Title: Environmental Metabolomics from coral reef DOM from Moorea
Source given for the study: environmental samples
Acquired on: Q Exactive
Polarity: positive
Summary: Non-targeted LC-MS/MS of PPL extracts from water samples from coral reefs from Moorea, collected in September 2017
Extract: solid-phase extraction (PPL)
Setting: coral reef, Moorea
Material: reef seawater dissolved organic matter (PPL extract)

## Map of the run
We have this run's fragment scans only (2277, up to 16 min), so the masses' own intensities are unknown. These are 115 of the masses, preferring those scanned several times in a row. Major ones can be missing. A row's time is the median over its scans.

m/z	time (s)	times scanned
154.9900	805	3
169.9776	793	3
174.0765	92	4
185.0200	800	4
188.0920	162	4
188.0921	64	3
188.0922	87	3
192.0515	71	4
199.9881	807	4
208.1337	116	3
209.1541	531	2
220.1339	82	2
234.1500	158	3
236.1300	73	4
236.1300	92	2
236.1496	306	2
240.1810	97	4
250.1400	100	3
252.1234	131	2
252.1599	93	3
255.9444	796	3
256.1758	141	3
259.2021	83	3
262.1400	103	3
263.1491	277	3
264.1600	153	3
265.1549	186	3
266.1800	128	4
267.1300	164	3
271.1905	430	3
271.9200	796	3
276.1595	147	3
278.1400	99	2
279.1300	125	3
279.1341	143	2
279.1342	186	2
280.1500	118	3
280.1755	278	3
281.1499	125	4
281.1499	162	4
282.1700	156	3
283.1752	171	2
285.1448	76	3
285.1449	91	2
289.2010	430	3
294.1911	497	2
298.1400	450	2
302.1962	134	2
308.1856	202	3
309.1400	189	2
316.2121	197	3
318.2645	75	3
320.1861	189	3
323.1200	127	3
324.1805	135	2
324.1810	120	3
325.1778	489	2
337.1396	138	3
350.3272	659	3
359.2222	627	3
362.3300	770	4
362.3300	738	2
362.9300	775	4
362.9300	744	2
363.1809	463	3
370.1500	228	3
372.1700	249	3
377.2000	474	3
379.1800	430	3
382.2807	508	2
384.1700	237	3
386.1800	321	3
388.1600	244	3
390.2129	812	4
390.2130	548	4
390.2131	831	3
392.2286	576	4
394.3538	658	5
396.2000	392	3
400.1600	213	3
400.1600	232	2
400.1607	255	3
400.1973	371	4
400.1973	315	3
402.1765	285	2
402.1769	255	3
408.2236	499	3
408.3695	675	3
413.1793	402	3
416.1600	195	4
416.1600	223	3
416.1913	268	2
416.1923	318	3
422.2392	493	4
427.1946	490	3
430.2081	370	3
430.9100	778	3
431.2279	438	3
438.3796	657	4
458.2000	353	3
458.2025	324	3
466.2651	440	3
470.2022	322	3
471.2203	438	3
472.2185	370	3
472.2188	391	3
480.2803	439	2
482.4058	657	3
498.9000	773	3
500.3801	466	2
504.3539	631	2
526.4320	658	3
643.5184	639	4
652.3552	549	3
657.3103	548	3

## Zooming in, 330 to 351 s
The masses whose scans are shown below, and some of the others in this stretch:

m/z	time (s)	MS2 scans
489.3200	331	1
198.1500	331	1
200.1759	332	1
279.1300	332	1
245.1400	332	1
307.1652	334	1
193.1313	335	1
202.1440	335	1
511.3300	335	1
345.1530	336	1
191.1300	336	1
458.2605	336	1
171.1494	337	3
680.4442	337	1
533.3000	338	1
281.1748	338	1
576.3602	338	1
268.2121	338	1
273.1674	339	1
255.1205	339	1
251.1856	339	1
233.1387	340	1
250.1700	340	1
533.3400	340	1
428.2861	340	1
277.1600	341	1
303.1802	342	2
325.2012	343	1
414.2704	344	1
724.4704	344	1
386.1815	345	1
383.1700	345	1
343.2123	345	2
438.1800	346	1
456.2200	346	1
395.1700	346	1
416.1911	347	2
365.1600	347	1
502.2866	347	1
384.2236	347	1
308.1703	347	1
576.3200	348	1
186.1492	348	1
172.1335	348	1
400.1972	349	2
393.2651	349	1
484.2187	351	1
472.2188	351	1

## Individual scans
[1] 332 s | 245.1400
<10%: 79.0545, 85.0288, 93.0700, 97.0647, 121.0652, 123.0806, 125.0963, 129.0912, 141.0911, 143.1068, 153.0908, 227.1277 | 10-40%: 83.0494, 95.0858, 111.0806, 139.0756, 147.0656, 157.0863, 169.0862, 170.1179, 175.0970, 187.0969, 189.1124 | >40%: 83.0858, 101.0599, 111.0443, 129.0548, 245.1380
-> Composition C12H21O5+; not identified further. (p = 0.92).
Peak formulas, by exact mass: 79.0545 C6H7+ (loss of C6H14O5); 83.0494 C5H7O+ (loss of C7H14O4); 83.0858 C6H11+ (loss of C6H10O5); 85.0288 C4H5O2+ (loss of C8H16O3); 93.0700 C7H9+ (loss of C5H12O5); 95.0858 C7H11+ (loss of C5H10O5); 101.0599 C5H9O2+ (loss of C7H12O3); 111.0443 C6H7O2+ (loss of C6H14O3); 111.0806 C7H11O+ (loss of C5H10O4); 121.0652 C8H9O+; 123.0806 C8H11O+ (loss of C4H10O4); 125.0963 C8H13O+ (loss of C4H8O4); 129.0548 C6H9O3+ (loss of C6H12O2); 129.0912 C7H13O2+ (loss of C5H8O3); 139.0756 C8H11O2+ (loss of C4H10O3); 143.1068 C8H15O2+ (loss of C4H6O3); 147.0656 C6H11O4+ (loss of C6H10O); 157.0863 C8H13O3+ (loss of C4H8O2); 169.0862 C9H13O3+ (loss of C3H8O2); 175.0970 C8H15O4+ (loss of C4H6O); 187.0969 C9H15O4+ (loss of C3H6O); 189.1124 C9H17O4+ (loss of C3H4O); 227.1277 C12H19O4+ (loss of H2O); 245.1380 precursor

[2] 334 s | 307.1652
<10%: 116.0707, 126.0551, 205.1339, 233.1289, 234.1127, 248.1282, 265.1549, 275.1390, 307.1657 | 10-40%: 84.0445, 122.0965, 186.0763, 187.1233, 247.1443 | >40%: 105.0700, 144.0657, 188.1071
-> Ion C16H23N2O4+, likely [M+H]+ of C16H22N2O4; structure open. (p = 0.96).
Possible structures for C16H22N2O4 [M+H]+ (probability): COC(=O)C(CCC(=O)NCCc1ccccc1)NC(C)=O (in silico) 21%; none of these 79%
Peak formulas, by exact mass: 84.0445 C4H6NO+; 105.0700 C8H9+; 122.0965 C8H12N+ (loss of C8H11NO4); 144.0657 C6H10NO3+ (loss of C10H13NO); 186.0763 C8H12NO4+ (loss of C8H11N); 187.1233 C12H15N2+ (loss of C4H8O4); 188.1071 C12H14NO+ (loss of C4H9NO3); 205.1339 C12H17N2O+ (loss of C4H6O3); 233.1289 C13H17N2O2+ (loss of C3H6O2); 247.1443 C14H19N2O2+ (loss of C2H4O2); 248.1282 C14H18NO3+ (loss of C2H5NO); 275.1390 C15H19N2O3+ (loss of CH4O); 307.1657 precursor

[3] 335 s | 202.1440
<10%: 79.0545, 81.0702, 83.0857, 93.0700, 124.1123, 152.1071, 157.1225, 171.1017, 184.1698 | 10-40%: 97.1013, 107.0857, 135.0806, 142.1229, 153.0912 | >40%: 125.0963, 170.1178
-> Ion C10H20NO3+, likely [M+H]+ of C10H19NO3; structure open. (p = 0.99). Likely class: Fatty Acyls.
Possible structures for C10H19NO3 [M+H]+ (probability): methyl 9-amino-9-oxononanoate, COC(=O)CCCCCCCC(N)=O 42%; 10-amino-10-oxodecanoic acid, NC(=O)CCCCCCCCC(=O)O 3%; 8-amino-3,6-dimethyl-8-oxooctanoic acid, CC(CCC(C)CC(=O)O)CC(N)=O 3%; none of these 52%
Peak formulas, by exact mass: 79.0545 C6H7+; 83.0857 C6H11+ (loss of C4H9NO3); 93.0700 C7H9+; 97.1013 C7H13+ (loss of C3H7NO3); 107.0857 C8H11+; 124.1123 C8H14N+ (loss of C2H6O3); 125.0963 C8H13O+ (loss of C2H7NO2); 135.0806 C9H11O+; 142.1229 C8H16NO+ (loss of C2H4O2); 152.1071 C9H14NO+; 153.0912 C9H13O2+; 170.1178 C9H16NO2+ (loss of CH4O)

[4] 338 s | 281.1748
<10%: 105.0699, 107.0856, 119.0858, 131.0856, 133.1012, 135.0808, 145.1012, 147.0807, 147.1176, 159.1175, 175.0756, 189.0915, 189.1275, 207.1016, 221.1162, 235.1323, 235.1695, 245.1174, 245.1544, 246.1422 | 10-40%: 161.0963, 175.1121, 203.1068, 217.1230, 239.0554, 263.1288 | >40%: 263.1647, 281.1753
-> Ion C16H25O4+, likely [M+H]+ of C16H24O4; structure open. (p = 0.81).
Peak formulas, by exact mass: 105.0699 C8H9+ (loss of C8H16O4); 107.0856 C8H11+ (loss of C8H14O4); 119.0858 C9H11+ (loss of C7H14O4); 131.0856 C10H11+ (loss of C6H14O4); 133.1012 C10H13+ (loss of C6H12O4); 135.0808 C9H11O+ (loss of C7H14O3); 145.1012 C11H13+ (loss of C5H12O4); 147.0807 C10H11O+ (loss of C6H14O3); 147.1176 C11H15+ (loss of C5H10O4); 159.1175 C12H15+ (loss of C4H10O4); 161.0963 C11H13O+ (loss of C5H12O3); 175.1121 C12H15O+ (loss of C4H10O3); 189.1275 C13H17O+ (loss of C3H8O3); 203.1068 C13H15O2+; 207.1016 C12H15O3+ (loss of C4H10O); 217.1230 C14H17O2+; 235.1695 C15H23O2+ (loss of CH2O2); 245.1544 C16H21O2+ (loss of 2 H2O); 263.1647 C16H23O3+ (loss of H2O); 281.1753 precursor

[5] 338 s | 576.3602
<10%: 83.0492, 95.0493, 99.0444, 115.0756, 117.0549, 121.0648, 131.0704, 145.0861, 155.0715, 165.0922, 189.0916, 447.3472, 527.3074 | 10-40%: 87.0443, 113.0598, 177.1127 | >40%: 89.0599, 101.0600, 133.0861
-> Ion C25H54NO13+, likely [M+NH4]+ of C25H50O13; structure open. (p = 0.96).
Possible structures for C25H50O13 [M+NH4]+ (probability): COC(=O)CCCOCCOCCOCCOCCOCCOCCOCCOCCOCCOCCO (in silico) 7%; CCOC(=O)CCOCCOCCOCCOCCOCCOCCOCCOCCOCCOCCO 5%; COCCOCCOCCOCCOCCOCCOCCOCCOCCOCCOCCC(=O)OC 3%; none of these 85%
Peak formulas, by exact mass: 87.0443 C4H7O2+; 89.0599 C4H9O2+; 99.0444 C5H7O2+; 101.0600 C5H9O2+; 113.0598 C6H9O2+; 117.0549 C5H9O3+; 131.0704 C6H11O3+; 133.0861 C6H13O3+; 155.0715 C8H11O3+; 177.1127 C8H17O4+; 189.0916 C12H13O2+; 527.3074 C24H47O12+

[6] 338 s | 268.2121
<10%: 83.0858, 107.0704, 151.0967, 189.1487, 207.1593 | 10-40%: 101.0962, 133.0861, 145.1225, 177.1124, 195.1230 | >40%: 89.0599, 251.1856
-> Tetraethyleneglycol monobutyl ether, CCCCOCCOCCOCCOCCO; C12H26O5, [M+NH4]+. No standard was run. (p = 0.92). Likely class: Organooxygen compounds.
Possible structures for C12H26O5 [M+NH4]+ (probability): Tetraethyleneglycol monobutyl ether, CCCCOCCOCCOCCOCCO 92%; none of these 8%
Peak formulas, by exact mass: 89.0599 C4H9O2+; 101.0962 C6H13O+; 107.0704 C4H11O3+ (loss of C8H19NO2); 133.0861 C6H13O3+; 145.1225 C8H17O2+; 195.1230 C8H19O5+ (loss of C4H11N); 251.1856 C12H27O5+ (loss of NH3)

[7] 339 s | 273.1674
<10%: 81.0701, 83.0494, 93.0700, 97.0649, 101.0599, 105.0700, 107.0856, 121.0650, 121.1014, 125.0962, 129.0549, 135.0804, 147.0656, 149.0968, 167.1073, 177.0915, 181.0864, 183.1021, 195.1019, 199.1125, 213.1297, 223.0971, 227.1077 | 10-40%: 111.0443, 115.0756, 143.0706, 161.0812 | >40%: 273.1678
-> Comes out with scan 6, and the two masses fit one molecule, C12H26O5, as [M+NH4]+ there and [M+Na]+ here. The ion is then C12H26NaO5+.
Peak formulas, by exact mass: 81.0701 C6H9+; 83.0494 C5H7O+; 93.0700 C7H9+; 97.0649 C6H9O+; 101.0599 C5H9O2+; 105.0700 C8H9+; 107.0856 C8H11+; 111.0443 C6H7O2+; 115.0756 C6H11O2+; 121.0650 C8H9O+; 121.1014 C9H13+; 125.0962 C8H13O+; 129.0549 C6H9O3+; 135.0804 C9H11O+; 143.0706 C7H11O3+; 147.0656 C6H11O4+; 149.0968 C10H13O+; 161.0812 C7H13O4+; 167.1073 C10H15O2+; 273.1678 precursor

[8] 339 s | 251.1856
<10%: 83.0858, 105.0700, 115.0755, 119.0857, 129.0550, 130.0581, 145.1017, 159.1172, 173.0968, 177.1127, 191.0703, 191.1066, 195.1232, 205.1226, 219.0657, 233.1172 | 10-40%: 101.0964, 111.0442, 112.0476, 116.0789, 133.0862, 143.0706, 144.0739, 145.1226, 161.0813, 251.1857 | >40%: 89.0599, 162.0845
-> Elutes with scan 6, and the two masses fit one molecule, C12H26O5, as [M+NH4]+ there and [M+H]+ here. [M+H]+ of C12H26O5; best candidate, uncertain: Tetraethyleneglycol monobutyl ether, CCCCOCCOCCOCCOCCO. (p = 0.51). Likely class: Organooxygen compounds.
Possible structures for C12H26O5 [M+H]+ (probability): Tetraethyleneglycol monobutyl ether, CCCCOCCOCCOCCOCCO 51%; none of these 49%
Peak formulas, by exact mass: 89.0599 C4H9O2+ (loss of C8H18O3); 101.0964 C6H13O+ (loss of C6H14O4); 105.0700 C8H9+; 111.0442 C6H7O2+; 115.0755 C6H11O2+; 129.0550 C6H9O3+; 133.0862 C6H13O3+ (loss of C6H14O2); 145.1226 C8H17O2+ (loss of C4H10O3); 177.1127 C8H17O4+ (loss of C4H10O); 195.1232 C8H19O5+ (loss of C4H8); 251.1857 precursor

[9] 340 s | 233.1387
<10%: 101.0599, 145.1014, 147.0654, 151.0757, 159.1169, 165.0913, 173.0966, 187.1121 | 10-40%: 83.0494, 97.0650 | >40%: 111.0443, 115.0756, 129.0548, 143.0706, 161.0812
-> Ion C11H21O5+, likely [M+H]+ of C11H20O5; structure open. (p = 0.99).
Possible structures for C11H20O5 [M+H]+ (probability): 6-O-(4-hydroxybutyl) 1-O-methyl hexanedioate, COC(=O)CCCCC(=O)OCCCCO 24%; 7-(4-hydroxybutoxy)-7-oxoheptanoic acid, O=C(O)CCCCCC(=O)OCCCCO 16%; neopentyl glycol adipate, CC(C)(CO)COC(=O)CCCCC(=O)O 3%; none of these 57%
Peak formulas, by exact mass: 83.0494 C5H7O+ (loss of C6H14O4); 97.0650 C6H9O+ (loss of C5H12O4); 101.0599 C5H9O2+ (loss of C6H12O3); 111.0443 C6H7O2+; 115.0756 C6H11O2+ (loss of C5H10O3); 129.0548 C6H9O3+ (loss of C5H12O2); 143.0706 C7H11O3+ (loss of C4H10O2); 161.0812 C7H13O4+ (loss of C4H8O)

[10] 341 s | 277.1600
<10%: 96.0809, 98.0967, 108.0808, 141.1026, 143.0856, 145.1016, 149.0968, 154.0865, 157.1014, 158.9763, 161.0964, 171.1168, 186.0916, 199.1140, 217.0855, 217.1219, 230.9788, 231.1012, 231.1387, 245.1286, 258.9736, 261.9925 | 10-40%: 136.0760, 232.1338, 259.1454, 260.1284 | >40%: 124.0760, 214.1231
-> Unassigned.

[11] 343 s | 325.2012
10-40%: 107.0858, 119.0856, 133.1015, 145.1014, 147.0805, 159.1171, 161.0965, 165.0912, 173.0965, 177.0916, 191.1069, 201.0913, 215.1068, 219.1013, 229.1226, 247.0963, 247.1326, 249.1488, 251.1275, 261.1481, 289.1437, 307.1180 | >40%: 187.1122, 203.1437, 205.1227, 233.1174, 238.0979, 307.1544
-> Ion C18H29O5+, likely [M+H]+ of C18H28O5; structure open. (p = 0.82).
Peak formulas, by exact mass: 107.0858 C8H11+; 119.0856 C9H11+; 133.1015 C10H13+ (loss of C8H16O5); 145.1014 C11H13+ (loss of C7H16O5); 147.0805 C10H11O+ (loss of C8H18O4); 159.1171 C12H15+ (loss of C6H14O5); 161.0965 C11H13O+ (loss of C7H16O4); 165.0912 C10H13O2+ (loss of C8H16O3); 173.0965 C12H13O+; 177.0916 C11H13O2+ (loss of C7H16O3); 191.1069 C12H15O2+ (loss of C6H14O3); 203.1437 C14H19O+ (loss of C4H10O4); 205.1227 C13H17O2+ (loss of C5H12O3); 229.1226 C15H17O2+; 247.1326 C15H19O3+; 249.1488 C15H21O3+ (loss of C3H8O2); 251.1275 C14H19O4+ (loss of C4H10O); 261.1481 C16H21O3+

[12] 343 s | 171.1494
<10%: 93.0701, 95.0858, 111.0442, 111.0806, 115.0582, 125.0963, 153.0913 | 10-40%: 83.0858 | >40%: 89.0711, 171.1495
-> Ion C9H19N2O+, likely [M+H]+ of C9H18N2O; structure open. (p = 0.90).
Possible structures for C9H18N2O [M+H]+ (probability): 3-Cyclohexyl-1,1-dimethylurea, CN(C)C(=O)NC1CCCCC1 14%; 1-Cyclohexyl-3-ethylurea, CCNC(=O)NC1CCCCC1 5%; none of these 81%
Peak formulas, by exact mass: 83.0858 C6H11+ (loss of C3H8N2O); 89.0711 C3H9N2O+ (loss of C6H10); 171.1495 precursor

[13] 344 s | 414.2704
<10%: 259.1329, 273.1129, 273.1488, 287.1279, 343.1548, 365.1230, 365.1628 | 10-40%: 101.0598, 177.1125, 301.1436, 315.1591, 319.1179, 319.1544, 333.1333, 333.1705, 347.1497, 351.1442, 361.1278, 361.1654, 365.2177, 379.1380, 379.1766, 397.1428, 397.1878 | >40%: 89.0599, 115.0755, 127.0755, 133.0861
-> Ion C18H40NO9+, likely [M+NH4]+ of C18H36O9; structure open. (p = 0.96).
Peak formulas, by exact mass: 89.0599 C4H9O2+; 101.0598 C5H9O2+; 115.0755 C6H11O2+; 127.0755 C7H11O2+; 133.0861 C6H13O3+; 177.1125 C8H17O4+; 365.2177 C17H33O8+

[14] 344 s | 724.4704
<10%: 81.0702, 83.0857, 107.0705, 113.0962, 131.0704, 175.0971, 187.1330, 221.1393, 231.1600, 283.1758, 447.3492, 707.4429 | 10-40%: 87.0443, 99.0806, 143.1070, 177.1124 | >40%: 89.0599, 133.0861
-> Ion C32H70NO16+, likely [M+NH4]+ of C32H66O16; structure open. (p = 0.80). Likely class: Organooxygen compounds.
Peak formulas, by exact mass: 81.0702 C6H9+; 87.0443 C4H7O2+; 89.0599 C4H9O2+; 99.0806 C6H11O+; 113.0962 C7H13O+; 131.0704 C6H11O3+; 133.0861 C6H13O3+; 143.1070 C8H15O2+; 177.1124 C8H17O4+; 187.1330 C10H19O3+; 707.4429 C32H67O16+ (loss of NH3)

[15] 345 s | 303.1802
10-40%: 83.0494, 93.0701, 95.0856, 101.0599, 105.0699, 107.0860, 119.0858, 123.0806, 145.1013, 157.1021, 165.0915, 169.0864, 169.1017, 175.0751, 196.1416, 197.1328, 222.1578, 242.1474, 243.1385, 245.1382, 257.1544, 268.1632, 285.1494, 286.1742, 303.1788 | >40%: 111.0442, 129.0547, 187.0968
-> Best ion formula, uncertain: C15H27O6+. (p = 0.79).
Possible structures for C15H26O6 [M+H]+ (probability): CC(=O)OCC1CC(CC(=O)OC(C)(C)C)OC(C)(C)O1 45%; none of these 55%
Peak formulas, by exact mass: 83.0494 C5H7O+; 93.0701 C7H9+; 95.0856 C7H11+; 101.0599 C5H9O2+; 105.0699 C8H9+; 107.0860 C8H11+ (loss of C7H16O6); 111.0442 C6H7O2+ (loss of C9H20O4); 119.0858 C9H11+; 123.0806 C8H11O+ (loss of C7H16O5); 129.0547 C6H9O3+ (loss of C9H18O3); 145.1013 C11H13+; 157.1021 C12H13+; 165.0915 C10H13O2+; 169.0864 C9H13O3+ (loss of C6H14O3); 169.1017 C13H13+; 187.0968 C9H15O4+ (loss of C6H12O2); 245.1382 C12H21O5+ (loss of C3H6O); 303.1788 precursor

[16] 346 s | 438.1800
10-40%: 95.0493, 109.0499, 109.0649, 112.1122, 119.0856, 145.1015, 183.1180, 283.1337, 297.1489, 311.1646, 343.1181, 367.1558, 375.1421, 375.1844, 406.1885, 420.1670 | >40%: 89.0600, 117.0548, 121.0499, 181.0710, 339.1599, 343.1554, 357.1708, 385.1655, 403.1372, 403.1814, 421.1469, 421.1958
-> Low-mass fragments fit 145.1015 C11H13+, 121.0499 C4H9O4+, 119.0856 C9H11+, 117.0548 C5H9O3+, 112.1122 C7H14N+, 109.0649 C7H9O+, 109.0499 C3H9O4+, 95.0493 C6H7O+, 89.0600 C4H9O2+. Often a marker: 89.0600 (polyethylene glycol unit); isomers are possible.

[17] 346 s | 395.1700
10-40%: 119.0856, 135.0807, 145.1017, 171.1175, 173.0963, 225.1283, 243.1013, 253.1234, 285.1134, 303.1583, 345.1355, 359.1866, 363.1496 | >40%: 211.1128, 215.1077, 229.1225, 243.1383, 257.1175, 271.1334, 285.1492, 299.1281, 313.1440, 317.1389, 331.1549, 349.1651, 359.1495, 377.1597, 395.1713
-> Composition C20H27O8+; not identified further. (p = 1.00).
Peak formulas, by exact mass: 119.0856 C9H11+; 135.0807 C9H11O+; 145.1017 C11H13+; 171.1175 C13H15+; 173.0963 C12H13O+; 211.1128 C15H15O+ (loss of C5H12O7); 215.1077 C14H15O2+ (loss of C6H12O6); 225.1283 C16H17O+ (loss of C4H10O7); 229.1225 C15H17O2+ (loss of C5H10O6); 243.1013 C15H15O3+ (loss of C5H12O5); 243.1383 C16H19O2+ (loss of C4H8O6); 253.1234 C17H17O2+; 257.1175 C16H17O3+ (loss of C4H10O5); 271.1334 C17H19O3+ (loss of C3H8O5); 285.1134 C17H17O4+; 285.1492 C18H21O3+ (loss of C2H6O5); 299.1281 C18H19O4+; 313.1440 C19H21O4+; 317.1389 C18H21O5+ (loss of C2H6O3); 331.1549 C19H23O5+ (loss of CH2O2 + H2O); 349.1651 C19H25O6+ (loss of CH2O2); 359.1495 C20H23O6+ (loss of 2 H2O); 377.1597 C20H25O7+ (loss of H2O); 395.1713 precursor

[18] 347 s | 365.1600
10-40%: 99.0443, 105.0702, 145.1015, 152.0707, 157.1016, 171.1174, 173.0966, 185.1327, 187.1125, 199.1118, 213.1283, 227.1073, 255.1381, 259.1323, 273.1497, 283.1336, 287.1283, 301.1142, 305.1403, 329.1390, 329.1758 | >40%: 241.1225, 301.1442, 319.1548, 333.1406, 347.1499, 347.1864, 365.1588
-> Ion C19H25O7+, likely [M+H]+ of C19H24O7; structure open. (p = 0.86).
Peak formulas, by exact mass: 99.0443 C5H7O2+; 105.0702 C8H9+; 145.1015 C11H13+; 157.1016 C12H13+; 171.1174 C13H15+ (loss of C6H10O7); 173.0966 C12H13O+ (loss of C7H12O6); 185.1327 C14H17+ (loss of C5H8O7); 187.1125 C13H15O+ (loss of C6H10O6); 199.1118 C14H15O+ (loss of C5H10O6); 213.1283 C15H17O+ (loss of C4H8O6); 227.1073 C15H15O2+ (loss of C4H10O5); 241.1225 C16H17O2+ (loss of C3H8O5); 255.1381 C17H19O2+ (loss of C2H6O5); 259.1323 C16H19O3+ (loss of C3H6O4); 273.1497 C17H21O3+ (loss of C2H4O4); 283.1336 C18H19O3+; 287.1283 C17H19O4+ (loss of C2H6O3); 301.1442 C18H21O4+ (loss of CH2O2 + H2O); 319.1548 C18H23O5+ (loss of CH2O2); 329.1390 C19H21O5+ (loss of 2 H2O); 347.1499 C19H23O6+ (loss of H2O); 365.1588 precursor

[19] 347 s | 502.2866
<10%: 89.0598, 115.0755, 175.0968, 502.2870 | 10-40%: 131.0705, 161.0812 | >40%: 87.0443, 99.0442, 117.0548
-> Ion C21H44NO12+, likely [M+NH4]+ of C21H40O12; structure open. (p = 0.99).
Possible structures for C21H40O12 [M+NH4]+ (probability): COC(=O)CCOCCOCCOCCOCCOCCOCCOCCOCCC(=O)O 28%; COC(=O)CCOCCOCCOCCOCCOCCOCCOCCOCC(=O)OC 14%; CC(=O)OCCOCCOCCOCCOCCOCCOCCOCCOCCC(=O)O 6%; none of these 52%
Peak formulas, by exact mass: 87.0443 C4H7O2+; 99.0442 C5H7O2+; 117.0548 C5H9O3+; 131.0705 C6H11O3+; 161.0812 C7H13O4+; 175.0968 C8H15O4+; 502.2870 precursor

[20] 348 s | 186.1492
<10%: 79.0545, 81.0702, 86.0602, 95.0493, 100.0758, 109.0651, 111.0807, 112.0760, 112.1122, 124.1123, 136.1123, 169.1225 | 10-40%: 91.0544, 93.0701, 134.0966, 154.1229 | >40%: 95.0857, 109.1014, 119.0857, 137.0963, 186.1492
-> Composition C10H20NO2+; not identified further. (p = 1.00).
Peak formulas, by exact mass: 81.0702 C6H9+ (loss of C4H11NO2); 91.0544 C7H7+; 93.0701 C7H9+; 95.0857 C7H11+ (loss of C3H9NO2); 100.0758 C5H10NO+ (loss of C5H10O); 109.1014 C8H13+ (loss of C2H7NO2); 112.1122 C7H14N+ (loss of C3H6O2); 119.0857 C9H11+; 134.0966 C9H12N+; 136.1123 C9H14N+; 137.0963 C9H13O+; 154.1229 C9H16NO+ (loss of CH4O); 186.1492 precursor

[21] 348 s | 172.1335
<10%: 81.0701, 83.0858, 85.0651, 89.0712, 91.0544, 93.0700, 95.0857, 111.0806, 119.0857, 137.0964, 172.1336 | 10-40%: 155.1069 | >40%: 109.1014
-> Ion C9H18NO2+, likely [M+NH4]+ of C9H14O2; structure open. (p = 0.83).
Peak formulas, by exact mass: 81.0701 C6H9+ (loss of C3H9NO2); 83.0858 C6H11+ (loss of C3H7NO2); 95.0857 C7H11+ (loss of C2H7NO2); 109.1014 C8H13+ (loss of CH5NO2); 111.0806 C7H11O+ (loss of C2H7NO); 119.0857 C9H11+ (loss of 2 H2O + NH3); 137.0964 C9H13O+ (loss of H2O + NH3); 155.1069 C9H15O2+ (loss of NH3); 172.1336 precursor

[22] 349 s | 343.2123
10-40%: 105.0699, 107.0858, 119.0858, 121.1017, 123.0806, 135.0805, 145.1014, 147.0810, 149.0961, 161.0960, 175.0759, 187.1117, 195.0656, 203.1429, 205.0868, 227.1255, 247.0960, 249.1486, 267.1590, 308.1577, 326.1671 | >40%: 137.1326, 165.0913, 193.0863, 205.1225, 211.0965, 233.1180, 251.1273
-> Ion C18H31O6+, likely [M+H]+ of C18H30O6; structure open. This scan alone may not settle the call. (p = 0.74).
Peak formulas, by exact mass: 105.0699 C8H9+; 107.0858 C8H11+; 119.0858 C9H11+; 121.1017 C9H13+; 123.0806 C8H11O+; 135.0805 C9H11O+; 137.1326 C10H17+; 145.1014 C11H13+; 147.0810 C10H11O+; 149.0961 C10H13O+ (loss of C8H18O5); 161.0960 C11H13O+; 165.0913 C10H13O2+ (loss of C8H18O4); 175.0759 C11H11O2+; 187.1117 C13H15O+; 211.0965 C11H15O4+ (loss of C7H16O2); 249.1486 C15H21O3+; 267.1590 C15H23O4+ (loss of C3H8O2)

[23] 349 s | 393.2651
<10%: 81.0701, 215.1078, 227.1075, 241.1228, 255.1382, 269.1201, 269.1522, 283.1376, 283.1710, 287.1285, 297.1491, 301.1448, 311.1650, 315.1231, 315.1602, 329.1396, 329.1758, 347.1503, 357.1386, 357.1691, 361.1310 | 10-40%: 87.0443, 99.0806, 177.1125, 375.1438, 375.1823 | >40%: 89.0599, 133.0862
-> Best ion formula, uncertain: C23H37O5+. (p = 0.70).
Peak formulas, by exact mass: 81.0701 C6H9+; 87.0443 C4H7O2+; 99.0806 C6H11O+; 215.1078 C14H15O2+

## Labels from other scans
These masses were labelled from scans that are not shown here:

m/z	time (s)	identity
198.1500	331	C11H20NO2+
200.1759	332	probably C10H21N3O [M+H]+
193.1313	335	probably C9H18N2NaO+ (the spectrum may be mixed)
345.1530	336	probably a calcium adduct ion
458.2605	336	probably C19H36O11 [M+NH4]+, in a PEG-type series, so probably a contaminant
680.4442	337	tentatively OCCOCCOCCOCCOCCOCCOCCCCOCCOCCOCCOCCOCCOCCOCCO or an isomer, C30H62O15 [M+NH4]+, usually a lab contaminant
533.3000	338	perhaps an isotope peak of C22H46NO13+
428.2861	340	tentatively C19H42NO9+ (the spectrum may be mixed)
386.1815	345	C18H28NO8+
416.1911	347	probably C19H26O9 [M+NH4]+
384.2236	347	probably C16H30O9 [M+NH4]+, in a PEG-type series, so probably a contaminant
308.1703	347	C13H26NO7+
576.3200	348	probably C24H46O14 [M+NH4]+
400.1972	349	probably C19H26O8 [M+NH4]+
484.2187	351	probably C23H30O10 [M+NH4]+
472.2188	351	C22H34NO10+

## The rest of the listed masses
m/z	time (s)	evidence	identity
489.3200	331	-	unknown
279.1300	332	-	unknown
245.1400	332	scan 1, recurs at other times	C12H21O5+ (perhaps background, or a peak's tail)
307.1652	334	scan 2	probably C16H22N2O4 [M+H]+
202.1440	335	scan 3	probably C10H19NO3 [M+H]+
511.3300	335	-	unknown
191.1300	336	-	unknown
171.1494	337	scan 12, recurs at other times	probably C9H18N2O [M+H]+ (perhaps background, or a peak's tail)
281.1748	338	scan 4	probably C16H24O4 [M+H]+
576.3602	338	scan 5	probably C25H50O13 [M+NH4]+, in a PEG-type series, so probably a contaminant
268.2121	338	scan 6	Tetraethyleneglycol monobutyl ether, C12H26O5 [M+NH4]+, usually a lab contaminant
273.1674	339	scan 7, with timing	probably [M+Na]+ of the molecule that gives 268.2121 (Tetraethyleneglycol monobutyl ether), usually a lab contaminant
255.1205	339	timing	probably [M+Na]+ of the molecule that gives 233.1387 (C11H20O5)
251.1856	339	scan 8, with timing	probably [M+H]+ of the molecule that gives 268.2121 (Tetraethyleneglycol monobutyl ether), usually a lab contaminant
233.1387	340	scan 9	probably C11H20O5 [M+H]+
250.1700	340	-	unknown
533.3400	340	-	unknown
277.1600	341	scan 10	unknown
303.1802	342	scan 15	tentatively C15H27O6+
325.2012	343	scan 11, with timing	probably [M+H-H2O]+ of the molecule that gives 343.2123 (C18H30O6)
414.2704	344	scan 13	probably C18H36O9 [M+NH4]+, in a PEG-type series, so probably a contaminant
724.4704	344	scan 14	probably C32H66O16 [M+NH4]+, in a PEG-type series, so probably a contaminant
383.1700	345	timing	probably [M+H]+ of the molecule that gives 400.1972 (C19H26O8)
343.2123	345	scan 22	probably C18H30O6 [M+H]+
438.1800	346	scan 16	unknown
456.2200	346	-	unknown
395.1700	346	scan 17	C20H27O8+
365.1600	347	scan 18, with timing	probably [M+H-H2O]+ of the molecule that gives 400.1972 (C19H26O8)
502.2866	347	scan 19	probably C21H40O12 [M+NH4]+, in a PEG-type series, so probably a contaminant
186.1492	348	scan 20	C10H20NO2+
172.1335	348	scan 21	probably C9H14O2 [M+NH4]+
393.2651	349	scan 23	tentatively C23H37O5+

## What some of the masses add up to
- At 338 s, 3 masses probably come from one molecule, Tetraethyleneglycol monobutyl ether (C12H26O5), usually a lab contaminant: 268.2121 [M+NH4]+, 251.1856 [M+H]+ and 273.1674 [M+Na]+.
- At 340 s, 2 masses probably come from one molecule, C11H20O5: 233.1387 [M+H]+ and 255.1205 [M+Na]+.
- At 345 s, 2 masses probably come from one molecule, C18H30O6: 343.2123 [M+H]+ and 325.2012 [M+H-H2O]+.
- At 349 s, 3 masses probably come from one molecule, C19H26O8: 400.1972 [M+NH4]+, 383.1700 [M+H]+ and 365.1600 [M+H-H2O]+.